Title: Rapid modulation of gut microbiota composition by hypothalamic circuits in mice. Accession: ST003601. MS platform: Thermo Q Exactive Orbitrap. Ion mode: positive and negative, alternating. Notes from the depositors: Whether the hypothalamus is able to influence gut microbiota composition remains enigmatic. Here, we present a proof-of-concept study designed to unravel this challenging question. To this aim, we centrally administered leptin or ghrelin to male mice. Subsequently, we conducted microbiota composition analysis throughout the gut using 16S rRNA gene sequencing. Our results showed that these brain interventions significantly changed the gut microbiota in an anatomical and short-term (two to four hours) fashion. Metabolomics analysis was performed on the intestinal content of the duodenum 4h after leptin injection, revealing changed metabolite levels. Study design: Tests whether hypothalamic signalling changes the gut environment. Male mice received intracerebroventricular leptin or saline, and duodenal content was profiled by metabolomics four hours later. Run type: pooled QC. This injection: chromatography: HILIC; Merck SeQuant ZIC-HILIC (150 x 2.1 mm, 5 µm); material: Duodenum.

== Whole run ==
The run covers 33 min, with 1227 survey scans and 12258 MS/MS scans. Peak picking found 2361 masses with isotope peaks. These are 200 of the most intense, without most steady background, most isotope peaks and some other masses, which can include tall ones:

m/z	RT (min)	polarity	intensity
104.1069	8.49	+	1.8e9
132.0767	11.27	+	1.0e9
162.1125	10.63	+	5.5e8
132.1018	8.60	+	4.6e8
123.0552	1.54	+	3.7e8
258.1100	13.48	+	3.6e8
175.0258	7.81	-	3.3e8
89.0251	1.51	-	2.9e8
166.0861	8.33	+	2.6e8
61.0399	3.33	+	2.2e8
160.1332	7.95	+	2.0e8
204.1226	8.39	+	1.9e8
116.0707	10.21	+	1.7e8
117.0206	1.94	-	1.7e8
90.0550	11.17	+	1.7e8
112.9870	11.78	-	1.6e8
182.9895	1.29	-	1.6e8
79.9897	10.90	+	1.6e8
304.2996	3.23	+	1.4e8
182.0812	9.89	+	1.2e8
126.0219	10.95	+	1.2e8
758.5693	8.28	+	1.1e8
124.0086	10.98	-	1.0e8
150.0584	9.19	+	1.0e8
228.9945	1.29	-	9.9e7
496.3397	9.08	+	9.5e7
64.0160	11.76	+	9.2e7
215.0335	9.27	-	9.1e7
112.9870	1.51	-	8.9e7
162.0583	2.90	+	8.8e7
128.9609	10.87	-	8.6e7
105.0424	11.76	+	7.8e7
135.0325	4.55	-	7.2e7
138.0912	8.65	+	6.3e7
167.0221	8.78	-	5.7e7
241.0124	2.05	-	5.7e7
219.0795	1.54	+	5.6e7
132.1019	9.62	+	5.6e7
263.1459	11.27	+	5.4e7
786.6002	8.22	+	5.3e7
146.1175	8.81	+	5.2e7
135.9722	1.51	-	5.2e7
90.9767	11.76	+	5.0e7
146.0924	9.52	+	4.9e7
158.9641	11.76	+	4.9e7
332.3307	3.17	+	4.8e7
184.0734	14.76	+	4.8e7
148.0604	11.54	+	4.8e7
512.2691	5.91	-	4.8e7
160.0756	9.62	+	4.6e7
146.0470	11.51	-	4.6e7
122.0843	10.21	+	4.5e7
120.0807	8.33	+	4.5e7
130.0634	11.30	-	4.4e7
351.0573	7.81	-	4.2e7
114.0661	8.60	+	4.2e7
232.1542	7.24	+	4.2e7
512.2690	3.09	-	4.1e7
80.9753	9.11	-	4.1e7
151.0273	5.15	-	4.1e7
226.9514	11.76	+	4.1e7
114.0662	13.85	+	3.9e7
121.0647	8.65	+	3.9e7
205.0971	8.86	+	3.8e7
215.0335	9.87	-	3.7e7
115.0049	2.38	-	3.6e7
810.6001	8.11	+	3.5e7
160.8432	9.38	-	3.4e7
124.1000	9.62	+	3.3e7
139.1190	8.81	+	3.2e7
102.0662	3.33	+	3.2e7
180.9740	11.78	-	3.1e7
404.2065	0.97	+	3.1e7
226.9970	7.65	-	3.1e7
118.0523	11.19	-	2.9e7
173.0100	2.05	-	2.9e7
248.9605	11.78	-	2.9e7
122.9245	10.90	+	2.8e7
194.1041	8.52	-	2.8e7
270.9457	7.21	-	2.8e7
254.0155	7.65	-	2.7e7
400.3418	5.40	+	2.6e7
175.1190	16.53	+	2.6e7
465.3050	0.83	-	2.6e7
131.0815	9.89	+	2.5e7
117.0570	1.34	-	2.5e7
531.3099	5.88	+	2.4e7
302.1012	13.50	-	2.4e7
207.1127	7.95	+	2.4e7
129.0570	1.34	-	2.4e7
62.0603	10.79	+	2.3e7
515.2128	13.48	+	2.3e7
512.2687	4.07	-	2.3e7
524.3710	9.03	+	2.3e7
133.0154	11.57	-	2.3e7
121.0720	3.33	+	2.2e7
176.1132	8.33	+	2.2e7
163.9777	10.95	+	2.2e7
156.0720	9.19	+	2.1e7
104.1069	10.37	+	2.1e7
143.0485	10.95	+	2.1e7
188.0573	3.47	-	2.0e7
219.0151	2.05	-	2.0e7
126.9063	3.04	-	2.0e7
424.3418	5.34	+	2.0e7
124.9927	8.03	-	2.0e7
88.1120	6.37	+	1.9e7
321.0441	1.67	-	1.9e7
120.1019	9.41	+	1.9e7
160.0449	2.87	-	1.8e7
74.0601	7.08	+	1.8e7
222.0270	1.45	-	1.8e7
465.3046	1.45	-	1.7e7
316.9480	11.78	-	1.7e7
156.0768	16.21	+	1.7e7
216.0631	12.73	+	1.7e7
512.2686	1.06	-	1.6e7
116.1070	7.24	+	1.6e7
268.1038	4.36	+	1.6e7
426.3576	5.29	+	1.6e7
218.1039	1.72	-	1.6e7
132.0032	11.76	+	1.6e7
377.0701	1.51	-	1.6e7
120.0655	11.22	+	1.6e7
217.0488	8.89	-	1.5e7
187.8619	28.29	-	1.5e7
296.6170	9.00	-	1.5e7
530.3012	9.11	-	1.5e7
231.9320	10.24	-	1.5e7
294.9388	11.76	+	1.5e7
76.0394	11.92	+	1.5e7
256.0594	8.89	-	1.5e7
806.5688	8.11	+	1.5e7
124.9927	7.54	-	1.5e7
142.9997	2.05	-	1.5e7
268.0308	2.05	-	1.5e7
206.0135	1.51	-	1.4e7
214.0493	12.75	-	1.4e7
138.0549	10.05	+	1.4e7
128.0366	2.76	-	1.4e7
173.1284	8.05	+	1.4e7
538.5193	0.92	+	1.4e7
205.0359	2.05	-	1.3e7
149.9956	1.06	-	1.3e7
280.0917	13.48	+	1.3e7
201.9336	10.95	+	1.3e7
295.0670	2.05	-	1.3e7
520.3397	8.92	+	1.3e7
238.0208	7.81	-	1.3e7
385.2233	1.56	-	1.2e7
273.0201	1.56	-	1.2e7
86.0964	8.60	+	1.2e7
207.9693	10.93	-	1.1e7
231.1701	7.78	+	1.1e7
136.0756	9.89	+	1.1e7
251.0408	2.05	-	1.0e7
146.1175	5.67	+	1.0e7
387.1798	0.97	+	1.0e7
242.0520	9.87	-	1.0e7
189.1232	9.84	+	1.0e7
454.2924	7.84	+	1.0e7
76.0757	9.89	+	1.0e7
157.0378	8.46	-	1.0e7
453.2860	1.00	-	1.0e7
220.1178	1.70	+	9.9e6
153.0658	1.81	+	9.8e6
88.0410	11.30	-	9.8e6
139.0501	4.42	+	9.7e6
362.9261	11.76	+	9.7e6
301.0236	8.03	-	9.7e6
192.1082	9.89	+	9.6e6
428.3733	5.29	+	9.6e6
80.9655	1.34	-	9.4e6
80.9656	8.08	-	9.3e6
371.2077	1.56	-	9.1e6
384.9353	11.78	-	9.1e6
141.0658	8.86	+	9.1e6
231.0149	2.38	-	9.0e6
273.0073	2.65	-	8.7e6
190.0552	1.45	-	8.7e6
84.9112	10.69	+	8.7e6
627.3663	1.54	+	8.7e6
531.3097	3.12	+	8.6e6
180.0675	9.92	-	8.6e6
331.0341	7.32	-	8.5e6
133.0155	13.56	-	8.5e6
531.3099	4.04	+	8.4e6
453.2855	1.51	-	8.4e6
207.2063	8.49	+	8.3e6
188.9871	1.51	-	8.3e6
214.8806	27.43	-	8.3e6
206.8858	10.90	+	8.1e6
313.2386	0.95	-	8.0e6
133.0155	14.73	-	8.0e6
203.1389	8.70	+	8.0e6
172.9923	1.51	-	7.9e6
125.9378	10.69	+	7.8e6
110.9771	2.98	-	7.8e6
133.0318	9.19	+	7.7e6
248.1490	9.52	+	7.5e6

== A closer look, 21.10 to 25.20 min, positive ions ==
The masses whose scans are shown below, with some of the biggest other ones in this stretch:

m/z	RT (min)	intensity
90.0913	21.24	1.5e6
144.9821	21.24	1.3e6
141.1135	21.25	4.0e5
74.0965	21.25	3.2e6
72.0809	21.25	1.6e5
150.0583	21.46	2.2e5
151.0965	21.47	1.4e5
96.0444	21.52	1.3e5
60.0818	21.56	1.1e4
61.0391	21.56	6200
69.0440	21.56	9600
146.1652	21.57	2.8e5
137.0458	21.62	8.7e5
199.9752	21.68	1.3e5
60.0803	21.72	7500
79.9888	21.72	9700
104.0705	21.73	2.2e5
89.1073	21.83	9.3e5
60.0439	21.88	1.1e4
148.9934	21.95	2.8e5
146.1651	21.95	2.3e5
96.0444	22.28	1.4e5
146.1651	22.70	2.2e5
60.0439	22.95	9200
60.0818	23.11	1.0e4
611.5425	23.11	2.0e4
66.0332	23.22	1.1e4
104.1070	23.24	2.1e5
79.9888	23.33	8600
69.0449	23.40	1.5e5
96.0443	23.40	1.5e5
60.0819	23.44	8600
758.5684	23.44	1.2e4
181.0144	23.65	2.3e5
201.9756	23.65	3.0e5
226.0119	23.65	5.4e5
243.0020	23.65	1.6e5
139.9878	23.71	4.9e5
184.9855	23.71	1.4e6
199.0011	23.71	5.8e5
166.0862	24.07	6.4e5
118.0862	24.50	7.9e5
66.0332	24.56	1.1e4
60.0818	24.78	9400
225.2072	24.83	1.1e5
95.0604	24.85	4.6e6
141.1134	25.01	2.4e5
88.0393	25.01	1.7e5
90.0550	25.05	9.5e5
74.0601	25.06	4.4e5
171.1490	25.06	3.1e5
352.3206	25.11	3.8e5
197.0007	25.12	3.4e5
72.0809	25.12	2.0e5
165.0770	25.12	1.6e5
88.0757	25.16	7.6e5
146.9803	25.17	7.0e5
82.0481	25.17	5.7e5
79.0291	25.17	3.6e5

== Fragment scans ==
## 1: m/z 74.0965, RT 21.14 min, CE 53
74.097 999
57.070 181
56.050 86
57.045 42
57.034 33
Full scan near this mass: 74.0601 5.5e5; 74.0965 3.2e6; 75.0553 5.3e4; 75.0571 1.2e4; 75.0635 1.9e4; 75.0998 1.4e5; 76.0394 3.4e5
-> Ion formula C4H12N+; adduct and structure open. Likely class: Organonitrogen compounds.
Peak formulas, by exact mass: m/z 74.097 precursor; m/z 57.070 C4H9+ (loss of NH3)

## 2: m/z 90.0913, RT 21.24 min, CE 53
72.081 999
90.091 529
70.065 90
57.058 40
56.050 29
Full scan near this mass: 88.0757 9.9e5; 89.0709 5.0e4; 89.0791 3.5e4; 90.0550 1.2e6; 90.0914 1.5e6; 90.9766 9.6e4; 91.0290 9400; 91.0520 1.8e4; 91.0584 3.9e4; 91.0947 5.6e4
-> [M+H]+ of C4H11NO, probably Dimethylethanolamine, CN(C)CCO.
Peak formulas, by exact mass: m/z 90.091 precursor; m/z 72.081 C4H10N+ (loss of H2O)
Candidates for C4H11NO [M+H]+, with the chance of each: Dimethylethanolamine, CN(C)CCO: 0.77; not listed: 0.23

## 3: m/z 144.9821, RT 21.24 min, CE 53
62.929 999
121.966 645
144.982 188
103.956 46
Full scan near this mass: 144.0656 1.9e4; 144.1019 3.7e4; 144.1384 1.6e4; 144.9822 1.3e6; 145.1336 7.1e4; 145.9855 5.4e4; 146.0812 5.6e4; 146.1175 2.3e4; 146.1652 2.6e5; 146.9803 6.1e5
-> Likely inorganic or metal-containing ion.

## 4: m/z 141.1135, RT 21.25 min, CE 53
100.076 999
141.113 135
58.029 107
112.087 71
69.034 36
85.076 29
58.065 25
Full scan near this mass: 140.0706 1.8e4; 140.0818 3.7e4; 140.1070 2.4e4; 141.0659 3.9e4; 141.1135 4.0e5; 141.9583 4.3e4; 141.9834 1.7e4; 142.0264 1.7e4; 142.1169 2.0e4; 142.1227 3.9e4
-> Ion formula C6H13N4+; adduct and structure open.

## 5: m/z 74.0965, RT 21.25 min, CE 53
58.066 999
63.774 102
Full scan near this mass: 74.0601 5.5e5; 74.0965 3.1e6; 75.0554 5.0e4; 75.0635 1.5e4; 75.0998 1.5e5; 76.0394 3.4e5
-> Ion formula C4H12N+; adduct and structure open. Likely class: Organonitrogen compounds. A better scan would help confirm this.
Peak formulas, by exact mass: m/z 58.066 C3H8N+ (loss of CH4)
Candidates for C4H11N [M+H]+, with the chance of each: N-Butylamine, CCCCN: 0.29; N-methylpropylamine, CCCNC: 0.11; Sec-Butylamine, CCC(C)N: 0.11; Isobutylamine, CC(C)CN: 0.11; not listed: 0.38

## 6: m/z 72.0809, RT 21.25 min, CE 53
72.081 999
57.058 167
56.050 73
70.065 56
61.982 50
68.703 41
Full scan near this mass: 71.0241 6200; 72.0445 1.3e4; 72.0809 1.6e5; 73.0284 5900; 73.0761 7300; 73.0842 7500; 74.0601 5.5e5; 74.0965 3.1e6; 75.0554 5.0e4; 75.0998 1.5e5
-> Ion formula C4H10N+; adduct and structure open.
Peak formulas, by exact mass: m/z 72.081 precursor; m/z 56.050 C3H6N+ (loss of CH4)

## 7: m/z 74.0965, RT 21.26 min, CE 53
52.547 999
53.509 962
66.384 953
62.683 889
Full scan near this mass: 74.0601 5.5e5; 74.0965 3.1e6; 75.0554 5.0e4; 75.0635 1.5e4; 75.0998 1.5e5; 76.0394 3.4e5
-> Ion formula C4H12N+; adduct and structure open. A better scan would help confirm this. Some main peaks are unassigned, so the spectrum may be mixed.

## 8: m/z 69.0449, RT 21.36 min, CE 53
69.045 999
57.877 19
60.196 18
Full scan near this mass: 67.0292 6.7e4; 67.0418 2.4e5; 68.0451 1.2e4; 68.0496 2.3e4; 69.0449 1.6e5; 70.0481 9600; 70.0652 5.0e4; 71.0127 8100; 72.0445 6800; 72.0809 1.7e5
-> Ion formula C3H5N2+; adduct and structure open. Possibly formed in the source.

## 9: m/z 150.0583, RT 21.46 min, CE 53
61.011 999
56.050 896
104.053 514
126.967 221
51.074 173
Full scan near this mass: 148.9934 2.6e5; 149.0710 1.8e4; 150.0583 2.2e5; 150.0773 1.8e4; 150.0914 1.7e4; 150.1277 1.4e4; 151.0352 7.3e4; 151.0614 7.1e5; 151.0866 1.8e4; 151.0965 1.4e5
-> Mass differences fit CH2O2 to 104.053. Low-mass fragments fit 56.050 C3H6N+. No formula scored well. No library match.

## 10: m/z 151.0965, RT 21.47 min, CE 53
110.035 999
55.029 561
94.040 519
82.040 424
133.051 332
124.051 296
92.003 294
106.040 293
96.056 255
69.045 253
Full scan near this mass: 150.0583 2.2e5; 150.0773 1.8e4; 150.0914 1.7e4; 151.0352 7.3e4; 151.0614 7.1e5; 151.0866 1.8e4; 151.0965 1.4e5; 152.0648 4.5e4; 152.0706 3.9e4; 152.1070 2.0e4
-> Ion formula C6H15O4+; adduct and structure open. The spectrum may be mixed.

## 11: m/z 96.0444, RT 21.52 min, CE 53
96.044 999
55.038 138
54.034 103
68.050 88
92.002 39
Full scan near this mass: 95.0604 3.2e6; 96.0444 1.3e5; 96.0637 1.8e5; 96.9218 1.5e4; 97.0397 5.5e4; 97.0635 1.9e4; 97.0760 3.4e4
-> Ion formula C5H6NO+; adduct and structure open. Possibly formed in the source. The spectrum may be mixed.
Peak formulas, by exact mass: m/z 96.044 precursor; m/z 68.050 C4H6N+ (loss of CO); m/z 54.034 C3H4N+ (loss of C2H2O)

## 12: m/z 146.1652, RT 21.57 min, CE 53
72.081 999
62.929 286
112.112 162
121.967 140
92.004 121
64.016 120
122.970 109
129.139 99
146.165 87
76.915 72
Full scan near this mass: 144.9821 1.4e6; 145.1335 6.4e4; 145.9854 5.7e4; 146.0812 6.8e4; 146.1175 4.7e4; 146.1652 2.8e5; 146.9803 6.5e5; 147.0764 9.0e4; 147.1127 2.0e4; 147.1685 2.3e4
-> [M+H]+ of C7H19N3, probably spermidine, NCCCCNCCCN. Likely class: Organonitrogen compounds. A better scan would help confirm this.
Peak formulas, by exact mass: m/z 146.165 precursor; m/z 129.139 C7H17N2+ (loss of NH3); m/z 72.081 C4H10N+ (loss of C3H10N2)
Candidates for C7H19N3 [M+H]+, with the chance of each: spermidine, NCCCCNCCCN: 0.88; not listed: 0.12

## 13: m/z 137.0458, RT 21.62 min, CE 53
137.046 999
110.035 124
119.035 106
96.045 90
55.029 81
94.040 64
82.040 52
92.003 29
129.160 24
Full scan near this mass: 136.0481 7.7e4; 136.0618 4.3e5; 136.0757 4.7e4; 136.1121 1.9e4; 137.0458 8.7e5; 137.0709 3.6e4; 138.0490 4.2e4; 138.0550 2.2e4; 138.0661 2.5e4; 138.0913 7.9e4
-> [M+H]+ of C5H4N4O, probably Hypoxanthine, Oc1ncnc2nc[nH]c12. Likely class: Imidazopyrimidines.
Peak formulas, by exact mass: m/z 137.046 precursor; m/z 119.035 C5H3N4+ (loss of H2O); m/z 110.035 C4H4N3O+ (loss of HCN); m/z 94.040 C4H4N3+ (loss of HNCO); m/z 82.040 C3H4N3+ (loss of C2HNO); m/z 55.029 C2H3N2+ (loss of C3H2N2O)
Candidates for C5H4N4O [M+H]+, with the chance of each: Hypoxanthine, Oc1ncnc2nc[nH]c12: 0.79; Allopurinol, Oc1ncnc2n[nH]cc12: 0.05; not listed: 0.16

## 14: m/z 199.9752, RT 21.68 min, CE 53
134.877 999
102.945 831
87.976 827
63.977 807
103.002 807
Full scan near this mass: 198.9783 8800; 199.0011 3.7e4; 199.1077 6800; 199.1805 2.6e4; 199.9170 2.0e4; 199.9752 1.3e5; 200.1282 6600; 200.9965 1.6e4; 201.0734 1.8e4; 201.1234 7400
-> Likely inorganic or metal-containing ion.

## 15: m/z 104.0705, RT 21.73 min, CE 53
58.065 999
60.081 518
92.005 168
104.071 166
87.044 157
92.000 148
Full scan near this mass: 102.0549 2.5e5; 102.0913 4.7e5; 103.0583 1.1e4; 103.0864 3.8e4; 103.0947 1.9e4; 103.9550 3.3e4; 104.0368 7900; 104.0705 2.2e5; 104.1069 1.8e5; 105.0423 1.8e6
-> Ion formula C4H10NO2+; adduct and structure open. The spectrum may be mixed.
Peak formulas, by exact mass: m/z 104.071 precursor; m/z 87.044 C4H7O2+ (loss of NH3); m/z 60.081 C3H10N+ (loss of CO2); m/z 58.065 C3H8N+ (loss of CH2O2)

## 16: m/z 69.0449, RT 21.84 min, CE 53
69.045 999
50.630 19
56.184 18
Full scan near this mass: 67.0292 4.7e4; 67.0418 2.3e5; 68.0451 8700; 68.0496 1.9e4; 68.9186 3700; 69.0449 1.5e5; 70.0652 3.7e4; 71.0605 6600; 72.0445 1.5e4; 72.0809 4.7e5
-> Ion formula C3H5N2+; adduct and structure open. Possibly formed in the source.

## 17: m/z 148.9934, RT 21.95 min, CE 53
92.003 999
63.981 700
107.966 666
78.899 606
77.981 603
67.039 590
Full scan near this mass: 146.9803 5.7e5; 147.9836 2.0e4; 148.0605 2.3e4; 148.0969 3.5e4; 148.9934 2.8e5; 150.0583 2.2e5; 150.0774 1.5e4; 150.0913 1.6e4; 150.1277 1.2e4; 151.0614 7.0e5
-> Likely inorganic or metal-containing ion.

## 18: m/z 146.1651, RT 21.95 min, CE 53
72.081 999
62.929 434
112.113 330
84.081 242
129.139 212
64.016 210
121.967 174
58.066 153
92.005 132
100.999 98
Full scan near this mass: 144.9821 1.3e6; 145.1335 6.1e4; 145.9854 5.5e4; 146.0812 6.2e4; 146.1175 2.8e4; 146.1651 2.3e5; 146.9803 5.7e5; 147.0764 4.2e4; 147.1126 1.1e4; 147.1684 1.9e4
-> [M+H]+ of C7H19N3, probably spermidine, NCCCCNCCCN. Some main peaks are unassigned, so the spectrum may be mixed.

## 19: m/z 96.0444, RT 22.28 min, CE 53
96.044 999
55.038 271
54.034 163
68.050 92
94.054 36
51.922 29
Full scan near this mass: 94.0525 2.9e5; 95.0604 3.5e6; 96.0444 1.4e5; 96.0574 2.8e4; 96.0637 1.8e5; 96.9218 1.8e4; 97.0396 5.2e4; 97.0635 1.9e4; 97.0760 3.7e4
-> Ion formula C5H6NO+; adduct and structure open. The spectrum may be mixed.

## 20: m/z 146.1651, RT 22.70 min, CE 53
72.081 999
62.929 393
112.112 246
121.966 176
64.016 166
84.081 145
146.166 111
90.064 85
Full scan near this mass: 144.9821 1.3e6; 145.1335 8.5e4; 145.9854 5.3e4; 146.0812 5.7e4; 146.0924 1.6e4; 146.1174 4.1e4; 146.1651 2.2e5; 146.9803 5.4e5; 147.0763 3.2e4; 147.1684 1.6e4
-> Ion formula probably C7H20N3+. The call may need more than this one scan. Some main peaks are unassigned, so the spectrum may be mixed.

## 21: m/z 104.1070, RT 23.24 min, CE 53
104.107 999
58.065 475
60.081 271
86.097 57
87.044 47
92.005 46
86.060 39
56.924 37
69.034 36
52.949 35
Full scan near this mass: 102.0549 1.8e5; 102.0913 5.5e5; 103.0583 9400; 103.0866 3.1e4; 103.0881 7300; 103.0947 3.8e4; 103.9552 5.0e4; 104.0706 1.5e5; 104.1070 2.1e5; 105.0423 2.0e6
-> Tentatively Choline, C[N+](C)(C)CCO or a related isomer (C5H14NO, [M]+). Likely class: Organonitrogen compounds.
Peak formulas, by exact mass: m/z 104.107 precursor; m/z 86.097 C5H12N+ (loss of H2O); m/z 60.081 C3H10N+ (loss of C2H4O); m/z 58.065 C3H8N+ (loss of C2H6O)
Candidates for C5H14NO [M]+, with the chance of each: Choline, C[N+](C)(C)CCO: 0.44; not listed: 0.56

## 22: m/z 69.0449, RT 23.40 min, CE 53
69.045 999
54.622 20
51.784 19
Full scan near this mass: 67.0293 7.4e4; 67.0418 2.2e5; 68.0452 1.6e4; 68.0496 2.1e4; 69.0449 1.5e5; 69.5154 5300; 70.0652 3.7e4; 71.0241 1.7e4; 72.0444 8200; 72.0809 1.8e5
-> Ion formula probably C3H5N2+. Possibly formed in the source.

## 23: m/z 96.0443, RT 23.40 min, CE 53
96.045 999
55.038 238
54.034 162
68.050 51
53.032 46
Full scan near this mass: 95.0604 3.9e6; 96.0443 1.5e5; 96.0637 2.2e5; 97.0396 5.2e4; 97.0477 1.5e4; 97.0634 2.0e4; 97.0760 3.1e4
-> Ion formula C5H6NO+; adduct and structure open. Possibly formed in the source. The spectrum may be mixed.

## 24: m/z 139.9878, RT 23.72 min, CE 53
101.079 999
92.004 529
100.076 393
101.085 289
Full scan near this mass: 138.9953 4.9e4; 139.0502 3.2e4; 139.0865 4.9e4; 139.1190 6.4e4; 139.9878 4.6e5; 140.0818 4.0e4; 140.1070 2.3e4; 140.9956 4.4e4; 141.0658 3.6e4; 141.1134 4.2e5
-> Likely inorganic or metal-containing ion. A better scan would help confirm this.

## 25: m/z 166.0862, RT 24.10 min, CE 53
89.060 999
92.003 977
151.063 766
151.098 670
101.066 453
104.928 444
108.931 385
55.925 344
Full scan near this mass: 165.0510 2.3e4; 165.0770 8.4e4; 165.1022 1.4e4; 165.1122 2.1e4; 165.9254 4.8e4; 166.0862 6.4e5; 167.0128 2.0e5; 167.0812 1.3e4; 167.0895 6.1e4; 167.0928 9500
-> Ion C9H12NO2+, likely [M+H]+ of C9H11NO2; structure open. Some main peaks are unassigned, so the spectrum may be mixed.

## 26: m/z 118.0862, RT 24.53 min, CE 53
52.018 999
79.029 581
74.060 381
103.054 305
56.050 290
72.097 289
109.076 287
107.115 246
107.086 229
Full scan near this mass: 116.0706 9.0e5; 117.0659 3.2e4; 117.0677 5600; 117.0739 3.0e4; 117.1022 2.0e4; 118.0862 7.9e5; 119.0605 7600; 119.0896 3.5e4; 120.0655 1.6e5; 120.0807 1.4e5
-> Ion formula C5H12NO2+; adduct and structure open. Some main peaks are unassigned, so the spectrum may be mixed.

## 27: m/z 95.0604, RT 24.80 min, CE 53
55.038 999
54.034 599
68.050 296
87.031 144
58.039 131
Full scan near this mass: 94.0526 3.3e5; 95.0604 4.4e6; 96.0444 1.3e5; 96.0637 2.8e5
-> Ion formula C5H7N2+; adduct and structure open. Some main peaks are unassigned, so the spectrum may be mixed.

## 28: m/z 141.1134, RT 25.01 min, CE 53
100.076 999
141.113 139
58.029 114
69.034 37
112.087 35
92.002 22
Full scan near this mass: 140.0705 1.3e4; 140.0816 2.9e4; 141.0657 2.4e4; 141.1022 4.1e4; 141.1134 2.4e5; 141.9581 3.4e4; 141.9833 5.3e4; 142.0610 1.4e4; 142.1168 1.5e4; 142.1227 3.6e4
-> Ion formula probably C6H13N4+. A better scan would help confirm this.

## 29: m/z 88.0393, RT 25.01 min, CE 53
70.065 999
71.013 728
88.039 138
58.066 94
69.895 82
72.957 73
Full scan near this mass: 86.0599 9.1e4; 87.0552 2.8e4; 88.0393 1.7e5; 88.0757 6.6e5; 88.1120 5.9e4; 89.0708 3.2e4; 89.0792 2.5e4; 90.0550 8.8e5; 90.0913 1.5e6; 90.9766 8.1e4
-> Ion formula C3H6NO2+; adduct and structure open. The spectrum may be mixed.

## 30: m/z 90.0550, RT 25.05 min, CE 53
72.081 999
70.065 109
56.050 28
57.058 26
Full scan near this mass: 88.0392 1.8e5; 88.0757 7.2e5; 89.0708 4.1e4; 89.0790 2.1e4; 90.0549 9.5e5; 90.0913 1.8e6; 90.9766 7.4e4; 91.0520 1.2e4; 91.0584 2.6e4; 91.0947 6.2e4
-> Ion formula C3H8NO2+; adduct and structure open. Some main peaks are unassigned, so the spectrum may be mixed. The spectrum may be mixed.

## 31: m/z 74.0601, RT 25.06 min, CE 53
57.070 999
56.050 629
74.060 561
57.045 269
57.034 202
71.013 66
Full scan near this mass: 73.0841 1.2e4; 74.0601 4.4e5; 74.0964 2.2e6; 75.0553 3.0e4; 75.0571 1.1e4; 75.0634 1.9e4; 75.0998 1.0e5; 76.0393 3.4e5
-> Ion C3H8NO+, likely [M+H]+ of C3H7NO; structure open. The spectrum may be mixed.

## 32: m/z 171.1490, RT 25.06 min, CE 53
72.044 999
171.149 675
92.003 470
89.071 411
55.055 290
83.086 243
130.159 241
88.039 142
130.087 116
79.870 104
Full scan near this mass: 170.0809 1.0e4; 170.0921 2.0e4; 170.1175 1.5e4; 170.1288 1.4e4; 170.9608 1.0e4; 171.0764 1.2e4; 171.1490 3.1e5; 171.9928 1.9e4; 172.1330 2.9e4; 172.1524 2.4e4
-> Tentatively 3-Cyclohexyl-1,1-dimethylurea, CN(C)C(=O)NC1CCCCC1 (C9H18N2O, [M+H]+).
Peak formulas, by exact mass: m/z 171.149 precursor; m/z 89.071 C3H9N2O+ (loss of C6H10); m/z 83.086 C6H11+ (loss of C3H8N2O); m/z 72.044 C3H6NO+ (loss of C6H13N); m/z 55.055 C4H7+
Candidates for C9H18N2O [M+H]+, with the chance of each: 3-Cyclohexyl-1,1-dimethylurea, CN(C)C(=O)NC1CCCCC1: 0.58; N,N,4,4,6-pentamethyl-5,6-dihydro-1,3-oxazin-2-amine, CC1CC(C)(C)N=C(N(C)C)O1: 0.10; not listed: 0.32

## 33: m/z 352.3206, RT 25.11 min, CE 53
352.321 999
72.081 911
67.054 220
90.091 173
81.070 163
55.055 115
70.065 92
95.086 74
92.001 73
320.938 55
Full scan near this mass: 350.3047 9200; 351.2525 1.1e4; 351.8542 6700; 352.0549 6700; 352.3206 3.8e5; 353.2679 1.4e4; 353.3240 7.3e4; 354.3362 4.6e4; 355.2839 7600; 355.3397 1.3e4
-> Tentatively 2-(dimethylamino)ethyl (9Z,12Z)-octadeca-9,12-dienoate, CCCCCC=CCC=CCCCCCCCC(=O)OCCN(C)C or a related isomer (C22H41NO2, [M+H]+).
Peak formulas, by exact mass: m/z 352.321 precursor; m/z 95.086 C7H11+; m/z 90.091 C4H12NO+; m/z 81.070 C6H9+; m/z 72.081 C4H10N+; m/z 70.065 C4H8N+; m/z 67.054 C5H7+; m/z 55.055 C4H7+

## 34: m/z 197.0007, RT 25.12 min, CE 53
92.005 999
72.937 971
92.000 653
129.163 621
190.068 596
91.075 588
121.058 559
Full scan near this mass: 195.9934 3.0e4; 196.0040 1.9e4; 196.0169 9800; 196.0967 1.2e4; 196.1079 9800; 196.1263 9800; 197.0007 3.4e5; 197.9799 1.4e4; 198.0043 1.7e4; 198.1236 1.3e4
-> Likely inorganic or metal-containing ion. A better scan would help confirm this.

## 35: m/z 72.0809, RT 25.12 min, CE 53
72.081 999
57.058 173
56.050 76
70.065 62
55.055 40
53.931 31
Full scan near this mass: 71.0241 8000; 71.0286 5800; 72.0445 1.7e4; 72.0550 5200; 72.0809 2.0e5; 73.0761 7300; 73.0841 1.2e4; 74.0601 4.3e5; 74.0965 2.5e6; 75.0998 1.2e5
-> Ion formula C4H10N+; adduct and structure open. Possibly formed in the source.
Peak formulas, by exact mass: m/z 72.081 precursor; m/z 56.050 C3H6N+ (loss of CH4); m/z 55.055 C4H7+ (loss of NH3)

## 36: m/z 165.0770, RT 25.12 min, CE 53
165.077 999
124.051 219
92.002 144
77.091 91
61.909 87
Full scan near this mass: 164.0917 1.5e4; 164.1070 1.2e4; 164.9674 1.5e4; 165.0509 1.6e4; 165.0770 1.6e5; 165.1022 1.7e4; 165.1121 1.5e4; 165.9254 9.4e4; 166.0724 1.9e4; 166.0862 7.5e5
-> Ion formula C7H9N4O+; adduct and structure open. A better scan would help confirm this.

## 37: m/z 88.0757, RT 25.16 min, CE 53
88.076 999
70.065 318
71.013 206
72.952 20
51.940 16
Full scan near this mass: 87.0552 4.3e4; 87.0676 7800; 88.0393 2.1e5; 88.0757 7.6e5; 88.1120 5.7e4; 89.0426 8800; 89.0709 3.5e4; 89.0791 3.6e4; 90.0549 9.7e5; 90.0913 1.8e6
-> Ion C4H10NO+, likely [M+H]+ of C4H9NO; structure open.
Peak formulas, by exact mass: m/z 88.076 precursor; m/z 70.065 C4H8N+ (loss of H2O)
Candidates for C4H9NO [M+H]+, with the chance of each: 2-(1-Aziridinyl)ethanol, OCCN1CC1: 0.26; (1-methylaziridin-2-yl)methanol, CN1CC1CO: 0.03; 1-(methylamino)prop-2-en-1-ol, C=CC(O)NC: 0.03; not listed: 0.68

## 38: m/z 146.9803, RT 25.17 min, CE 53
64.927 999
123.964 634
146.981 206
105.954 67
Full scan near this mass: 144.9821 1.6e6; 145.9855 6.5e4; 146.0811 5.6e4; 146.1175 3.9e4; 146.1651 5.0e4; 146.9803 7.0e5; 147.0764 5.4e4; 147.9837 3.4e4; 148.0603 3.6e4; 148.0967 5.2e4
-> Likely inorganic or metal-containing ion.

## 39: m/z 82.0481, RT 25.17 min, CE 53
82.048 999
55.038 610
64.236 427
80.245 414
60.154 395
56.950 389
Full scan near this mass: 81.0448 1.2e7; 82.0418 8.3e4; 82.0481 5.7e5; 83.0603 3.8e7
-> Ion formula C4H5N2+; adduct and structure open. The selected precursor is its M+1 isotope peak.

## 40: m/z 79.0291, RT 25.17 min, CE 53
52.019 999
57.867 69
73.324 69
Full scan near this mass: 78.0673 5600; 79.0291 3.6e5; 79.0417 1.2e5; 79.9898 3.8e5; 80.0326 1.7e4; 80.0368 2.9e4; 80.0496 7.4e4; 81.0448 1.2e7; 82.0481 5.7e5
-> Ion C4H3N2+, likely [M+H]+ of C4H2N2; structure open. A better scan would help confirm this.
Peak formulas, by exact mass: m/z 52.019 C3H2N+ (loss of HCN)

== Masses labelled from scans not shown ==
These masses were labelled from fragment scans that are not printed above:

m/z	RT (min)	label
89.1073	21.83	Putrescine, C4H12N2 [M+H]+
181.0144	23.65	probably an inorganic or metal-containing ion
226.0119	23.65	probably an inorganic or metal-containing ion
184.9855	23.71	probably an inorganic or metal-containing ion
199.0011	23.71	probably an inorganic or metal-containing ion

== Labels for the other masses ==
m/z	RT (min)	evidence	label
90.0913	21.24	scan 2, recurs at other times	likely Dimethylethanolamine, C4H11NO [M+H]+ (perhaps background, or a peak's tail)
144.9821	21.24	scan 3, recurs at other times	probably an inorganic or metal-containing ion (perhaps background, or a peak's tail)
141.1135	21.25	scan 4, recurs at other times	probably C6H13N4+ (perhaps background, or a peak's tail)
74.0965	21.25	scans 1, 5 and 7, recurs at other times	C4H12N+ (perhaps background, or a peak's tail)
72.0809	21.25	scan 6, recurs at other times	C4H10N+ (perhaps background, or a peak's tail)
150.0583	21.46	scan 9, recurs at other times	no label (perhaps background, or a peak's tail)
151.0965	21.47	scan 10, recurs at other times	probably C6H15O4+ (the spectrum may be mixed) (perhaps background, or a peak's tail)
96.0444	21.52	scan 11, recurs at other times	C5H6NO+ (the spectrum may be mixed) (perhaps background, or a peak's tail)
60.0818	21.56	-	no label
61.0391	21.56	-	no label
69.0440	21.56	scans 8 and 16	probably C3H5N2+
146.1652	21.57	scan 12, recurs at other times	likely spermidine, C7H19N3 [M+H]+ (perhaps background, or a peak's tail)
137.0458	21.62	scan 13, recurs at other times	likely Hypoxanthine, C5H4N4O [M+H]+ (perhaps background, or a peak's tail)
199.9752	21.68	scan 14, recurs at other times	probably an inorganic or metal-containing ion (perhaps background, or a peak's tail)
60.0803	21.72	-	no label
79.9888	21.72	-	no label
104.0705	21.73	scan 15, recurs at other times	C4H10NO2+ (the spectrum may be mixed) (perhaps background, or a peak's tail)
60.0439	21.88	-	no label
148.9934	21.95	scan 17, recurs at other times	probably an inorganic or metal-containing ion (perhaps background, or a peak's tail)
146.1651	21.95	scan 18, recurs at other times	likely spermidine, C7H19N3 [M+H]+ (the spectrum may be mixed) (perhaps background, or a peak's tail)
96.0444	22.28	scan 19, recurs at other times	probably C5H6NO+ (the spectrum may be mixed) (perhaps background, or a peak's tail)
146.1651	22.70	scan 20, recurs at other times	tentatively C7H20N3+ (the spectrum may be mixed) (perhaps background, or a peak's tail)
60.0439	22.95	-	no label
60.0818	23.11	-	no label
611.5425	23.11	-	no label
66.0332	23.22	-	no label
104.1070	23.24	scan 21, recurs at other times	tentatively Choline or an isomer, C5H14NO [M]+ (perhaps background, or a peak's tail)
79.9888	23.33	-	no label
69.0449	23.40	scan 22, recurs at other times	tentatively C3H5N2+ (perhaps background, or a peak's tail)
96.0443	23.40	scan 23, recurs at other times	probably C5H6NO+ (the spectrum may be mixed) (perhaps background, or a peak's tail)
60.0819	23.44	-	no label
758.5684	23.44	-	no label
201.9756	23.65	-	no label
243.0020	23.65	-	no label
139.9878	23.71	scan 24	probably an inorganic or metal-containing ion
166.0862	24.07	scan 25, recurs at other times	probably C9H11NO2 [M+H]+ (the spectrum may be mixed) (perhaps background, or a peak's tail)
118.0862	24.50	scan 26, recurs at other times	probably C5H12NO2+ (the spectrum may be mixed) (perhaps background, or a peak's tail)
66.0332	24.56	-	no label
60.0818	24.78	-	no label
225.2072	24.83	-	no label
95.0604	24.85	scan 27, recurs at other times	probably C5H7N2+ (the spectrum may be mixed) (perhaps background, or a peak's tail)
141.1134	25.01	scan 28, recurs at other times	tentatively C6H13N4+ (perhaps background, or a peak's tail)
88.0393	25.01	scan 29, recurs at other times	probably C3H6NO2+ (the spectrum may be mixed) (perhaps background, or a peak's tail)
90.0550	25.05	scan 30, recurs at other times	probably C3H8NO2+ (the spectrum may be mixed) (perhaps background, or a peak's tail)
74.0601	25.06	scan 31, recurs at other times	probably C3H7NO [M+H]+ (the spectrum may be mixed) (perhaps background, or a peak's tail)
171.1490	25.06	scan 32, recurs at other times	tentatively 3-Cyclohexyl-1,1-dimethylurea, C9H18N2O [M+H]+ (perhaps background, or a peak's tail)
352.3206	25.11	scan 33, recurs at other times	tentatively 2-(dimethylamino)ethyl (9Z,12Z)-octadeca-9,12-dienoate or an isomer, C22H41NO2 [M+H]+ (perhaps background, or a peak's tail)
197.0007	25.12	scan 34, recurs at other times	probably an inorganic or metal-containing ion (perhaps background, or a peak's tail)
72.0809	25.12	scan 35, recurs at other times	C4H10N+ (perhaps background, or a peak's tail)
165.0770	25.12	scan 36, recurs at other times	probably C7H9N4O+ (perhaps background, or a peak's tail)
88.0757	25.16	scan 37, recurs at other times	probably C4H9NO [M+H]+ (perhaps background, or a peak's tail)
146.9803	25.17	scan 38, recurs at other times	probably an inorganic or metal-containing ion (perhaps background, or a peak's tail)
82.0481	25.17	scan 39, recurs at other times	perhaps an isotope peak of C4H5N2+ (perhaps background, or a peak's tail)
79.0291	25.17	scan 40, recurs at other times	probably C4H2N2 [M+H]+ (perhaps background, or a peak's tail)